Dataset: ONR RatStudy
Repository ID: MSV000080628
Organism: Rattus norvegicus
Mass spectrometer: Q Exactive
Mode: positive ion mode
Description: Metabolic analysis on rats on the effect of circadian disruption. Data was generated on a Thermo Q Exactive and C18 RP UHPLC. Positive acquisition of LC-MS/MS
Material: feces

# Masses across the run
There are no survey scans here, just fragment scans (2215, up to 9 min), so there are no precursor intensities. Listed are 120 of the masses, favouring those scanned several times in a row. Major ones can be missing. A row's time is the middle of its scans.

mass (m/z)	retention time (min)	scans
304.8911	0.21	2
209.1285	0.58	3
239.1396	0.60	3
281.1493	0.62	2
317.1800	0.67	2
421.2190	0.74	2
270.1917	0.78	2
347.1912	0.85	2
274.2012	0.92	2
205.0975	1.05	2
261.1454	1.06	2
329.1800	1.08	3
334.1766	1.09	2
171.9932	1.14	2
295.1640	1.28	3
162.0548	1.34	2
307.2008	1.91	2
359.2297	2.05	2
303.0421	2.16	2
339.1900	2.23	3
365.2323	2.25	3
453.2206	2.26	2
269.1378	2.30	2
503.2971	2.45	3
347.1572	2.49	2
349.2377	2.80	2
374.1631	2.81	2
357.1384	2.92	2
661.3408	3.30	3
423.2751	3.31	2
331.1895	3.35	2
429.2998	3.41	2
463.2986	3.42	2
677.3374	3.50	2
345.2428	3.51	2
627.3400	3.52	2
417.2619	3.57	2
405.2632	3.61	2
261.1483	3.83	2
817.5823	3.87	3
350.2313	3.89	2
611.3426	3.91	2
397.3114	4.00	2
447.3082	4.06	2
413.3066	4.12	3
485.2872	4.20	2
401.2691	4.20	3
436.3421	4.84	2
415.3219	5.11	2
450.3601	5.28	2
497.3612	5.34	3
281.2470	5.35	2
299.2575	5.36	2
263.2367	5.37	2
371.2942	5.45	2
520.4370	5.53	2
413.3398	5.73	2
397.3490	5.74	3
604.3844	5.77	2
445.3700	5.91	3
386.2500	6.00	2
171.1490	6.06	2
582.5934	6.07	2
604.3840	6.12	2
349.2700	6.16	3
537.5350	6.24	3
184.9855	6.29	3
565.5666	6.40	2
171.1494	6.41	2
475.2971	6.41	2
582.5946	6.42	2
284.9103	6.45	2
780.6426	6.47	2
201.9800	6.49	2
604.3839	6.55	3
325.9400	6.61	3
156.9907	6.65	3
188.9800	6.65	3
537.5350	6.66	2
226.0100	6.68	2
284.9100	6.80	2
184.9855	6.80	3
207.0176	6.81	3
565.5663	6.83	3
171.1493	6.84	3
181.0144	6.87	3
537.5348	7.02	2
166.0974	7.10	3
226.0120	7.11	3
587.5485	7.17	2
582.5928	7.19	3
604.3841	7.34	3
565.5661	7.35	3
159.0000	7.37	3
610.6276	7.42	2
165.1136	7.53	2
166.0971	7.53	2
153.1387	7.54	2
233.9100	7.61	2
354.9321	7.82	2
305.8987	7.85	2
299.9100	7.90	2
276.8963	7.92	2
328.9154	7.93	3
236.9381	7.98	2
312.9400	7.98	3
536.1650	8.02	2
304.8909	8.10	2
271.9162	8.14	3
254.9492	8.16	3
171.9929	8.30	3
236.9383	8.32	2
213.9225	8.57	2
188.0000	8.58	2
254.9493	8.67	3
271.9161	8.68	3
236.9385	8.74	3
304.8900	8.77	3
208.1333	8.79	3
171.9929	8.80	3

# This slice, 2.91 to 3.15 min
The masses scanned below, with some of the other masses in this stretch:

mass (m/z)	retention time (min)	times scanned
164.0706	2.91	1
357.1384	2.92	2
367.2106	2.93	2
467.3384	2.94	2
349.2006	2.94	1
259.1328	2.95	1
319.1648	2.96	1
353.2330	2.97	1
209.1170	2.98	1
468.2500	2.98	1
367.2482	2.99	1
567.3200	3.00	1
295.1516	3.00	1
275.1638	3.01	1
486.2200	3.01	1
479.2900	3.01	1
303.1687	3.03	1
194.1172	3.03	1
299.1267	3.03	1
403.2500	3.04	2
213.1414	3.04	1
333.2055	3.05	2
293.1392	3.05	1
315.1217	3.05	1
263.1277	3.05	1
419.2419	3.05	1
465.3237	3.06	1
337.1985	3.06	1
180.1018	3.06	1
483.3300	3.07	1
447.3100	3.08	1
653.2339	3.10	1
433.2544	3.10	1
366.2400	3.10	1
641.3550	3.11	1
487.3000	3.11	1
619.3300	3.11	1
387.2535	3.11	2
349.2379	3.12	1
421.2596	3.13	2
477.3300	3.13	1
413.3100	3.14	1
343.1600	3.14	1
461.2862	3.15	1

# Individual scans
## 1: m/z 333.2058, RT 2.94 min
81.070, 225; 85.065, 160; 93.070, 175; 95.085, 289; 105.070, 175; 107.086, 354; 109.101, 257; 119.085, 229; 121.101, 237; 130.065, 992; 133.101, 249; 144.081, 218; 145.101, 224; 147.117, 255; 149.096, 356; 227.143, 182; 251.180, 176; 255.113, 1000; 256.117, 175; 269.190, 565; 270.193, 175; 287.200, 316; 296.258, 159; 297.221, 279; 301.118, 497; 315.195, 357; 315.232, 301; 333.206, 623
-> Tentative composition C20H29O4+.
Peak formulas, by exact mass: 333.206 = precursor; 315.195 = C20H27O3+; 287.200 = C19H27O2+; 269.190 = C19H25O+; 251.180 = C19H23+; 227.143 = C16H19O+; 149.096 = C10H13O+; 147.117 = C11H15+; 145.101 = C11H13+; 133.101 = C10H13+; 119.085 = C9H11+; 109.101 = C8H13+; 107.086 = C8H11+; 105.070 = C8H9+; 95.085 = C7H11+; 93.070 = C7H9+; 85.065 = C5H9O+; 81.070 = C6H9+

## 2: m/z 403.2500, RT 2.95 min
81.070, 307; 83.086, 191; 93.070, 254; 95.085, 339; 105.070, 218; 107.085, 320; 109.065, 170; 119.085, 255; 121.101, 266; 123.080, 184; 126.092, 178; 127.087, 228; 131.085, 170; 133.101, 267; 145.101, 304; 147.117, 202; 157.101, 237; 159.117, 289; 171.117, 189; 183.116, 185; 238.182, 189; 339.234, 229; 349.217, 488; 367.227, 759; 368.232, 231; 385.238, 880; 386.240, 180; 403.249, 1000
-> C24H35O5+; most likely C24H34O5 as [M+H]+. No structure assigned.
Peak formulas, by exact mass: 403.249 = precursor; 385.238 = C24H33O4+; 367.227 = C24H31O3+; 349.217 = C24H29O2+; 339.234 = C23H31O2+; 183.116 = C14H15+; 171.117 = C13H15+; 159.117 = C12H15+; 157.101 = C12H13+; 147.117 = C11H15+; 145.101 = C11H13+; 133.101 = C10H13+; 131.085 = C10H11+; 123.080 = C8H11O+; 119.085 = C9H11+; 109.065 = C7H9O+; 107.085 = C8H11+; 105.070 = C8H9+; 95.085 = C7H11+; 93.070 = C7H9+; 83.086 = C6H11+; 81.070 = C6H9+
Ranked candidates for C24H34O5 [M+H]+: 0.18 Gamabufotalin, CC12CCC(O)CC1CCC1C2C(O)CC2(C)C(c3ccc(=O)oc3)CCC12O; 0.06 Telocinobufagin, CC12CCC(O)CC1(O)CCC1C2CCC2(C)C(c3ccc(=O)oc3)CCC12O; 0.04 Bufogenin B, CC12CCC(O)CC1CCC1C2CCC2(C)C(c3ccc(=O)oc3)C(O)CC12O; 0.04 7beta-Hydroxybufalin, CC12CCC(O)CC1CC(O)C1C2CCC2(C)C(c3ccc(=O)oc3)CCC12O; 0.03 19-Hydroxybufalin, CC12CCC3C(CCC4CC(O)CCC43CO)C1(O)CCC2c1ccc(=O)oc1; 0.65 none of these

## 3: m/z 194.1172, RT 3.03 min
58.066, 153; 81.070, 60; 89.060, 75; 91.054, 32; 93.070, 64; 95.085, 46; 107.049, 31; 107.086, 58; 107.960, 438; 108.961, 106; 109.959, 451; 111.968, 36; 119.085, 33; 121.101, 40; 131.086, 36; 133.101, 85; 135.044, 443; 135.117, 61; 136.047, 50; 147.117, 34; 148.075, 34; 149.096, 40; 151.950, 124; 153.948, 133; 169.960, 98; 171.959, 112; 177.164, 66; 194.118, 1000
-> C11H16NO2+; most likely C11H15NO2 as [M+H]+. No structure assigned.

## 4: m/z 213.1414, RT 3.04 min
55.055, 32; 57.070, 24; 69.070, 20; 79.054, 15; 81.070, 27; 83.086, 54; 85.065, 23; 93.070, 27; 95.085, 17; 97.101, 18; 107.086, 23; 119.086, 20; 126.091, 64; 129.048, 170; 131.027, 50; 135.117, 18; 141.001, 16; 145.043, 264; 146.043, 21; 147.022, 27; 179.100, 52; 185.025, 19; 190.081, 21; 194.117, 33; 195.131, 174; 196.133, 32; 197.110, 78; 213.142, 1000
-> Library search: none. No formula scored well. Neutral losses: H2O to 195.131. Fragments with one fitting formula: 135.117 C10H15+, 107.086 C8H11+, 97.101 C7H13+, 95.085 C7H11+, 93.070 C7H9+, 83.086 C6H11+, 81.070 C6H9+, 79.054 C6H7+, 69.070 C5H9+, 57.070 C4H9+, 55.055 C4H7+.

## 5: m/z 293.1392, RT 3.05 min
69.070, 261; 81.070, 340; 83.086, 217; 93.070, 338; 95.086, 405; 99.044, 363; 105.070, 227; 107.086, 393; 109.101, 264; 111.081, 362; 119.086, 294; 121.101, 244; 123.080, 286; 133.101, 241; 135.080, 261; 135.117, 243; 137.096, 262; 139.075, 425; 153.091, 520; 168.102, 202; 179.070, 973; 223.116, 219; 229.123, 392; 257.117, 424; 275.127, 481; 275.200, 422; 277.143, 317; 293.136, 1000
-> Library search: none. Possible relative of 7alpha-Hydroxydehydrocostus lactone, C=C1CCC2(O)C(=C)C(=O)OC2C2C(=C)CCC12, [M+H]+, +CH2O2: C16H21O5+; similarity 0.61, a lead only. Tentative formulas, best first: C16H21O5+, score 0.86. The first would be C16H20O5 as [M+H]+. If C16H21O5+: assigned ions: 275.127 C16H19O4+, 257.117 C16H17O3+, 229.123 C15H17O2+, 179.070 C10H11O3+, 153.091 C9H13O2+, 139.075 C8H11O2+, 137.096 C9H13O+, 135.117 C10H15+, 135.080 C9H11O+, 133.101 C10H13+, 123.080 C8H11O+, 119.086 C9H11+, 111.081 C7H11O+, 109.101 C8H13+, 107.086 C8H11+, 105.070 C8H9+, 99.044 C5H7O2+, 95.086 C7H11+, 93.070 C7H9+, 83.086 C6H11+, 81.070 C6H9+, 69.070 C5H9+. Neutral losses: 2 H2O to 257.117, CH2O2 + H2O to 229.123.

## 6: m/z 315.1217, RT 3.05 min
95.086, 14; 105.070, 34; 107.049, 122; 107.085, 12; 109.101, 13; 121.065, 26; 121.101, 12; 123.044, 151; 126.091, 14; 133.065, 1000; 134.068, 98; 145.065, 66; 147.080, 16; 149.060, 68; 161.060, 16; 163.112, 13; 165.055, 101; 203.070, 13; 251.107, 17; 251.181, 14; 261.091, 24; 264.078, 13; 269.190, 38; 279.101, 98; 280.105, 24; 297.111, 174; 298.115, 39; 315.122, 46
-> C18H19O5+; most likely C18H18O5 as [M+H]+. No structure assigned. Likely class: Furanoid lignans.
Peak formulas, by exact mass: 315.122 = precursor; 297.111 = C18H17O4+; 279.101 = C18H15O3+; 165.055 = C9H9O3+; 149.060 = C9H9O2+; 145.065 = C10H9O+; 133.065 = C9H9O+; 123.044 = C7H7O2+; 107.049 = C7H7O+
Ranked candidates for C18H18O5 [M+H]+: 0.26 5-Hydroxyenterolactone, O=C1OCC(Cc2cccc(O)c2)C1Cc1cc(O)cc(O)c1; 0.10 4'-Hydroxyenterolactone, O=C1OCC(Cc2ccc(O)c(O)c2)C1Cc1cccc(O)c1; 0.08 4-Hydroxyenterolactone, O=C1OCC(Cc2cccc(O)c2)C1Cc1ccc(O)c(O)c1; 0.04 6'-Hydroxyenterolactone, O=C1OCC(Cc2cc(O)ccc2O)C1Cc1cccc(O)c1; 0.04 6-Hydroxyenterolactone, O=C1OCC(Cc2cccc(O)c2)C1Cc1cc(O)ccc1O; 0.48 none of these

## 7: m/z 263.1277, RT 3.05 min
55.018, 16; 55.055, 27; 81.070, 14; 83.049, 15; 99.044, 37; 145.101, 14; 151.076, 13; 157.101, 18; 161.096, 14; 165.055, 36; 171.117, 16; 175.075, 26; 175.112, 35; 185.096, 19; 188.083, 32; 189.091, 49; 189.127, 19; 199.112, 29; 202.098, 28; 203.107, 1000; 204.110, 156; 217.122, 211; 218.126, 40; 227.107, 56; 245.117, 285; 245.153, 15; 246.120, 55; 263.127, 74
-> Ion formula C15H19O4+; adduct and structure open.
Peak formulas, by exact mass: 263.127 = precursor; 245.117 = C15H17O3+; 227.107 = C15H15O2+; 217.122 = C14H17O2+; 203.107 = C13H15O2+; 189.091 = C12H13O2+

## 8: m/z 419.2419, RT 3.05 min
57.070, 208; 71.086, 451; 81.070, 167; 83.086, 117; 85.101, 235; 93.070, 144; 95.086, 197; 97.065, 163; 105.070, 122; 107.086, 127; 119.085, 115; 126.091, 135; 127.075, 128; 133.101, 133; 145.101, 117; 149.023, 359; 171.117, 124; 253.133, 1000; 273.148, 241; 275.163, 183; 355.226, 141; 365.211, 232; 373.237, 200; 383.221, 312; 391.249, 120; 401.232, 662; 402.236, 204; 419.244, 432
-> Ion formula C24H35O6+; adduct and structure open. A better scan would help confirm this.
Peak formulas, by exact mass: 419.244 = precursor; 401.232 = C24H33O5+; 391.249 = C23H35O5+; 383.221 = C24H31O4+; 373.237 = C23H33O4+; 365.211 = C24H29O3+; 355.226 = C23H31O3+; 275.163 = C17H23O3+; 273.148 = C17H21O3+; 171.117 = C13H15+; 149.023 = C8H5O3+; 145.101 = C11H13+; 133.101 = C10H13+; 127.075 = C7H11O2+; 119.085 = C9H11+; 107.086 = C8H11+; 105.070 = C8H9+; 97.065 = C6H9O+; 95.086 = C7H11+; 93.070 = C7H9+; 85.101 = C6H13+; 83.086 = C6H11+; 81.070 = C6H9+; 71.086 = C5H11+; 57.070 = C4H9+

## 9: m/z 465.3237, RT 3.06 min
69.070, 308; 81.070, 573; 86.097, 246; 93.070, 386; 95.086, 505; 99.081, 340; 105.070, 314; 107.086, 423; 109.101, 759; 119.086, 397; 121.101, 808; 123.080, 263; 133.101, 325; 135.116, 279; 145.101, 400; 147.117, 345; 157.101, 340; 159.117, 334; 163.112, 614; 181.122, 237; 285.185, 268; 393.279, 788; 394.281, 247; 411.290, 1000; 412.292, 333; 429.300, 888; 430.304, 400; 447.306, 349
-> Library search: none. No formula scored well. Neutral losses: 3 H2O to 411.290. Fragments with one fitting formula: 159.117 C12H15+, 157.101 C12H13+, 147.117 C11H15+, 145.101 C11H13+, 135.116 C10H15+, 133.101 C10H13+, 119.086 C9H11+, 109.101 C8H13+, 107.086 C8H11+, 105.070 C8H9+, 95.086 C7H11+, 93.070 C7H9+, 86.097 C5H12N+, 81.070 C6H9+, 69.070 C5H9+. Often a marker: 86.097 (leucine or isoleucine immonium); isomers are possible.

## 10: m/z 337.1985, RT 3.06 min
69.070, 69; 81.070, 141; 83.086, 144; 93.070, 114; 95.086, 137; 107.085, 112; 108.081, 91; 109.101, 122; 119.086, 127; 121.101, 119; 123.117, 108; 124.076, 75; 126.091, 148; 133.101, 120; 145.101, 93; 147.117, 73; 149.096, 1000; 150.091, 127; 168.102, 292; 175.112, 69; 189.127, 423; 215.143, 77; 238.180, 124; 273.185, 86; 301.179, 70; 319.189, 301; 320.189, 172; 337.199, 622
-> C17H30NaO5+; most likely C17H30O5 as [M+Na]+. No structure assigned.
Peak formulas, by exact mass: 337.199 = precursor; 319.189 = C17H28NaO4+; 215.143 = C15H19O+; 175.112 = C12H15O+; 149.096 = C10H13O+; 147.117 = C11H15+; 145.101 = C11H13+; 133.101 = C10H13+; 123.117 = C9H15+; 119.086 = C9H11+; 109.101 = C8H13+; 107.085 = C8H11+; 95.086 = C7H11+; 93.070 = C7H9+; 83.086 = C6H11+; 81.070 = C6H9+; 69.070 = C5H9+

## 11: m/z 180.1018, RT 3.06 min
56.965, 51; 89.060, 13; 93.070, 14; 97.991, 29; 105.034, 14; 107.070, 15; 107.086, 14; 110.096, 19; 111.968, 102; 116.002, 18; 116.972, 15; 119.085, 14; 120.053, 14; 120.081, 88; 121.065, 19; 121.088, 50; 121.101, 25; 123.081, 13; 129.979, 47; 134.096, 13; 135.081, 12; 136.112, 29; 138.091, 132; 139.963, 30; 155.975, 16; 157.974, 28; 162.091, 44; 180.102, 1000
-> C10H14NO2+; most likely C10H13NO2 as [M+H]+. No structure assigned. A better scan would help confirm this.
Peak formulas, by exact mass: 180.102 = precursor; 162.091 = C10H12NO+; 138.091 = C8H12NO+; 136.112 = C9H14N+; 135.081 = C9H11O+; 134.096 = C9H12N+; 123.081 = C8H11O+; 121.065 = C8H9O+; 120.081 = C8H10N+; 119.085 = C9H11+; 110.096 = C7H12N+; 107.086 = C8H11+; 105.034 = C7H5O+; 93.070 = C7H9+

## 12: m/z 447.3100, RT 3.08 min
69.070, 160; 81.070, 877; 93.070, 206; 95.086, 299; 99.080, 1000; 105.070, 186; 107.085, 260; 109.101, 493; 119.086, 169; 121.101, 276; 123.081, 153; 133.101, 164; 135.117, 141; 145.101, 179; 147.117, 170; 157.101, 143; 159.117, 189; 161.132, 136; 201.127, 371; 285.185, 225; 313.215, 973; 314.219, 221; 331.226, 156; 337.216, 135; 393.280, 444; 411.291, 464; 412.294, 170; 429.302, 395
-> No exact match. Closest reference: a known compound, CC(C(O)CCC(C)(C)O)C1CCC2(O)C3=C(CCC12C)C1(C)CC(O)C(O)CC1C(=O)C3 ([M+H]+ 465.3211), shifted by -18.0106 (-H2O). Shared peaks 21, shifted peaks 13. Ion formula C27H43O5+. The link is tentative.
Peak formulas, by exact mass: 429.302 = C27H41O4+; 411.291 = C27H39O3+; 393.280 = C27H37O2+; 331.226 = C21H31O3+; 313.215 = C21H29O2+; 285.185 = C19H25O2+; 161.132 = C12H17+; 159.117 = C12H15+; 157.101 = C12H13+; 147.117 = C11H15+; 145.101 = C11H13+; 135.117 = C10H15+; 133.101 = C10H13+; 119.086 = C9H11+; 109.101 = C8H13+; 107.085 = C8H11+; 105.070 = C8H9+; 99.080 = C6H11O+; 95.086 = C7H11+; 93.070 = C7H9+; 81.070 = C6H9+

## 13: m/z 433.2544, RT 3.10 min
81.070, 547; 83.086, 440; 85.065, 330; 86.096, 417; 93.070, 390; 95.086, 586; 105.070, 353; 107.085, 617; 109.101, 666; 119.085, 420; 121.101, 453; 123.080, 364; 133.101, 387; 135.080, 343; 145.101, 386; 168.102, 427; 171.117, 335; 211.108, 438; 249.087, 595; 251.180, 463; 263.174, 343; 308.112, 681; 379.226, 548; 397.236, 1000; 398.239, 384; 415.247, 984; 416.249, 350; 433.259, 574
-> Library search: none. No formula scored well. Fragments with one fitting formula: 171.117 C13H15+, 145.101 C11H13+, 133.101 C10H13+, 119.085 C9H11+, 109.101 C8H13+, 107.085 C8H11+, 105.070 C8H9+, 95.086 C7H11+, 93.070 C7H9+, 86.096 C5H12N+, 83.086 C6H11+, 81.070 C6H9+. Often a marker: 86.096 (leucine or isoleucine immonium); isomers are possible.

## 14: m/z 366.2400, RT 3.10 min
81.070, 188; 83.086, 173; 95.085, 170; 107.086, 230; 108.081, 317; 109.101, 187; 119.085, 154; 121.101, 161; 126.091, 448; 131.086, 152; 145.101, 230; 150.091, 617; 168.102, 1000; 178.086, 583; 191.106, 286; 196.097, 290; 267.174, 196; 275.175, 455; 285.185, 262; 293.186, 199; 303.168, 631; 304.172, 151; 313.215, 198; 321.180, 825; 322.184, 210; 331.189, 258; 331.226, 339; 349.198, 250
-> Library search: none. No formula scored well. Fragments with one fitting formula: 145.101 C11H13+, 131.086 C10H11+, 119.085 C9H11+, 109.101 C8H13+, 108.081 C7H10N+, 107.086 C8H11+, 95.085 C7H11+, 83.086 C6H11+, 81.070 C6H9+.

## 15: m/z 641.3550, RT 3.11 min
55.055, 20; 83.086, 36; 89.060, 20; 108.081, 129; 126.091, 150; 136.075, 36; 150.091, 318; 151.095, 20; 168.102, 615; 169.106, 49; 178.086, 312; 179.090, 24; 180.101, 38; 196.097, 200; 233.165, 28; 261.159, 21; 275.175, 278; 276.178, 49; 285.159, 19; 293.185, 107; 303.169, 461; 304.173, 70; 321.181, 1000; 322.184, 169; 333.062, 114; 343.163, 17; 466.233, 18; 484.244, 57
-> Tentative composition C34H49N4O8+. Another ion of the same compound would help confirm this.
Peak formulas, by exact mass: 484.244 = C26H34N3O6+; 321.181 = C17H25N2O4+; 303.169 = C17H23N2O3+; 293.185 = C16H25N2O3+; 275.175 = C16H23N2O2+; 196.097 = C10H14NO3+; 178.086 = C10H12NO2+; 168.102 = C9H14NO2+; 150.091 = C9H12NO+; 126.091 = C7H12NO+; 108.081 = C7H10N+

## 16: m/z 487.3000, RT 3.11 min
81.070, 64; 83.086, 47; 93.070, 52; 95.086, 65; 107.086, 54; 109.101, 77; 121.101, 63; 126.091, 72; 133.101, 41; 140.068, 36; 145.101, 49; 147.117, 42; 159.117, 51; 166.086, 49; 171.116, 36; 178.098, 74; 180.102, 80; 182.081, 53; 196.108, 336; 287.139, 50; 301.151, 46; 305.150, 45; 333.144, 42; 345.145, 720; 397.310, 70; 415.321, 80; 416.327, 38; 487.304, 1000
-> Tentative composition C25H39N6O4+. A better scan would help confirm this.
Peak formulas, by exact mass: 487.304 = precursor; 345.145 = C16H19N5O4+•; 305.150 = C16H21N2O4+; 287.139 = C16H19N2O3+; 196.108 = C9H14N3O2+; 182.081 = C9H12NO3+; 180.102 = C10H14NO2+; 178.098 = C9H12N3O+; 171.116 = C13H15+; 166.086 = C9H12NO2+; 159.117 = C12H15+; 147.117 = C11H15+; 145.101 = C11H13+; 133.101 = C10H13+; 126.091 = C7H12NO+; 109.101 = C8H13+; 107.086 = C8H11+; 95.086 = C7H11+; 93.070 = C7H9+; 83.086 = C6H11+; 81.070 = C6H9+

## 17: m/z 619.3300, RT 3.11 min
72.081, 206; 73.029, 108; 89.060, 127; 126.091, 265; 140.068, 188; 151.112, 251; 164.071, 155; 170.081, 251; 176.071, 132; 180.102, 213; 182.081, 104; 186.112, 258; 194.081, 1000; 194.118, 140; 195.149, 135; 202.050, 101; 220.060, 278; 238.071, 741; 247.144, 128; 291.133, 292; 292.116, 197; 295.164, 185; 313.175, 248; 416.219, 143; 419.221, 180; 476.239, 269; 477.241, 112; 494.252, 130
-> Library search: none. No formula scored well. Fragments with one fitting formula: 89.060 C4H9O2+, 73.029 C3H5O2+, 72.081 C4H10N+.

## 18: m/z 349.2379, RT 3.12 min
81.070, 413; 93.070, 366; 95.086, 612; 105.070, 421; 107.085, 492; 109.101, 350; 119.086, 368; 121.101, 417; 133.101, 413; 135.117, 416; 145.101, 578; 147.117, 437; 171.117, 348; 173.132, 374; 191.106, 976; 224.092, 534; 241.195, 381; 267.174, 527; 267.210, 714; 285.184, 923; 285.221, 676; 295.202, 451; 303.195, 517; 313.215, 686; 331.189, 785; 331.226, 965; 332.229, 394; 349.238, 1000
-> [M+H]+ of C21H32O4; a weak lead is Alfadolone, CC12CC(=O)C3C(CCC4CC(O)CCC43C)C1CCC2C(=O)CO or something close to it.
Peak formulas, by exact mass: 349.238 = precursor; 331.226 = C21H31O3+; 313.215 = C21H29O2+; 303.195 = C19H27O3+; 285.221 = C20H29O+; 285.184 = C19H25O2+; 267.210 = C20H27+; 267.174 = C19H23O+; 241.195 = C18H25+; 191.106 = C12H15O2+; 173.132 = C13H17+; 171.117 = C13H15+; 147.117 = C11H15+; 145.101 = C11H13+; 135.117 = C10H15+; 133.101 = C10H13+; 119.086 = C9H11+; 109.101 = C8H13+; 107.085 = C8H11+; 105.070 = C8H9+; 95.086 = C7H11+; 93.070 = C7H9+; 81.070 = C6H9+
Ranked candidates: 0.45 Alfadolone, CC12CC(=O)C3C(CCC4CC(O)CCC43C)C1CCC2C(=O)CO as [M+H]+; 0.07 CC(=O)C1CCC2C3CCC4CC(O)C(O)CC4(C)C3C(=O)CC12C as [M+H]+; 0.06 CC(=O)C1(O)CCC2C3CCC4CC(O)CCC4(C)C3C(=O)CC21C as [M+H]+; 0.06 CC12CCC(O)CC1CCC1C2C(O)CC2(C)C1CCC2(O)C(=O)CO as [M+H-H2O]+; 0.36 none of these

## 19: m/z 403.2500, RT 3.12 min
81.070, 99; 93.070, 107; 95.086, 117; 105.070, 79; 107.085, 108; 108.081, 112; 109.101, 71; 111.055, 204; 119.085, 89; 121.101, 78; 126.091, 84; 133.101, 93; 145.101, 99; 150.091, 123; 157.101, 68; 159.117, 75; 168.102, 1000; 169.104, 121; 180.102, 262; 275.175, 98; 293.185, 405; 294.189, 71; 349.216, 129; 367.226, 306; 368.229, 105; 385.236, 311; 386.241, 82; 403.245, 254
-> Ion formula C24H35O5+; adduct and structure open. A better scan would help confirm this. Some main peaks are unassigned, so the spectrum may be mixed.

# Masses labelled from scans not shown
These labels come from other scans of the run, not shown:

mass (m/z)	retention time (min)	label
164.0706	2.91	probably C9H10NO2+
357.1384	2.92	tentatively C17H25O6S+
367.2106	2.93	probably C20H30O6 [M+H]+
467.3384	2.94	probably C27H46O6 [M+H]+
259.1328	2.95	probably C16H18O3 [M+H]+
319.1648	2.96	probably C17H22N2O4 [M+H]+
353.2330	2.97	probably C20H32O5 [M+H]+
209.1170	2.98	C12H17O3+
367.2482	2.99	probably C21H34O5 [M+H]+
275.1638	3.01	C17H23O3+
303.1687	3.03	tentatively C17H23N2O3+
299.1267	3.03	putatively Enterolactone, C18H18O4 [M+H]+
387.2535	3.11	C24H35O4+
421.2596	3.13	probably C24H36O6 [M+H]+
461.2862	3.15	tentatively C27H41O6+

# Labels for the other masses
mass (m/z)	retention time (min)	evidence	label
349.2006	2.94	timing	probably [M+H-H2O]+ of the molecule that gives 367.2106 (C20H30O6)
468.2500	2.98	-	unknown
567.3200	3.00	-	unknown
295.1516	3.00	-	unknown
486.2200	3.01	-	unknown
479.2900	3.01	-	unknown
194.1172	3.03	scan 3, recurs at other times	probably C11H15NO2 [M+H]+ (perhaps background, or a peak's tail)
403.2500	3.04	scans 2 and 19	probably C24H34O5 [M+H]+
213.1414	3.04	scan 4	unknown
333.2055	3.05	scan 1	tentatively C20H29O4+
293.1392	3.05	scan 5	unknown
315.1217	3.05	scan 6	probably C18H18O5 [M+H]+
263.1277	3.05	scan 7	C15H19O4+
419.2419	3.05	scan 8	probably C24H35O6+
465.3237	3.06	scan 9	unknown
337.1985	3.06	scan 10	probably C17H30O5 [M+Na]+
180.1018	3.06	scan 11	probably C10H13NO2 [M+H]+
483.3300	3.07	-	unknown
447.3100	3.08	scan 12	C27H43O5+
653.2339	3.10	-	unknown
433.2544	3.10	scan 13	unknown
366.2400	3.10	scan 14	unknown
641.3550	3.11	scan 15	tentatively C34H49N4O8+
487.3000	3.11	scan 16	tentatively C25H39N6O4+
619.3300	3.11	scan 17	unknown
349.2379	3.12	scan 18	tentatively Alfadolone or an isomer, C21H32O4 [M+H]+
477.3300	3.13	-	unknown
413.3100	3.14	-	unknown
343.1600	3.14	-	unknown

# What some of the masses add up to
- At 2.93 min, 2 masses probably come from one molecule, C20H30O6: 367.2106 [M+H]+ and 349.2006 [M+H-H2O]+.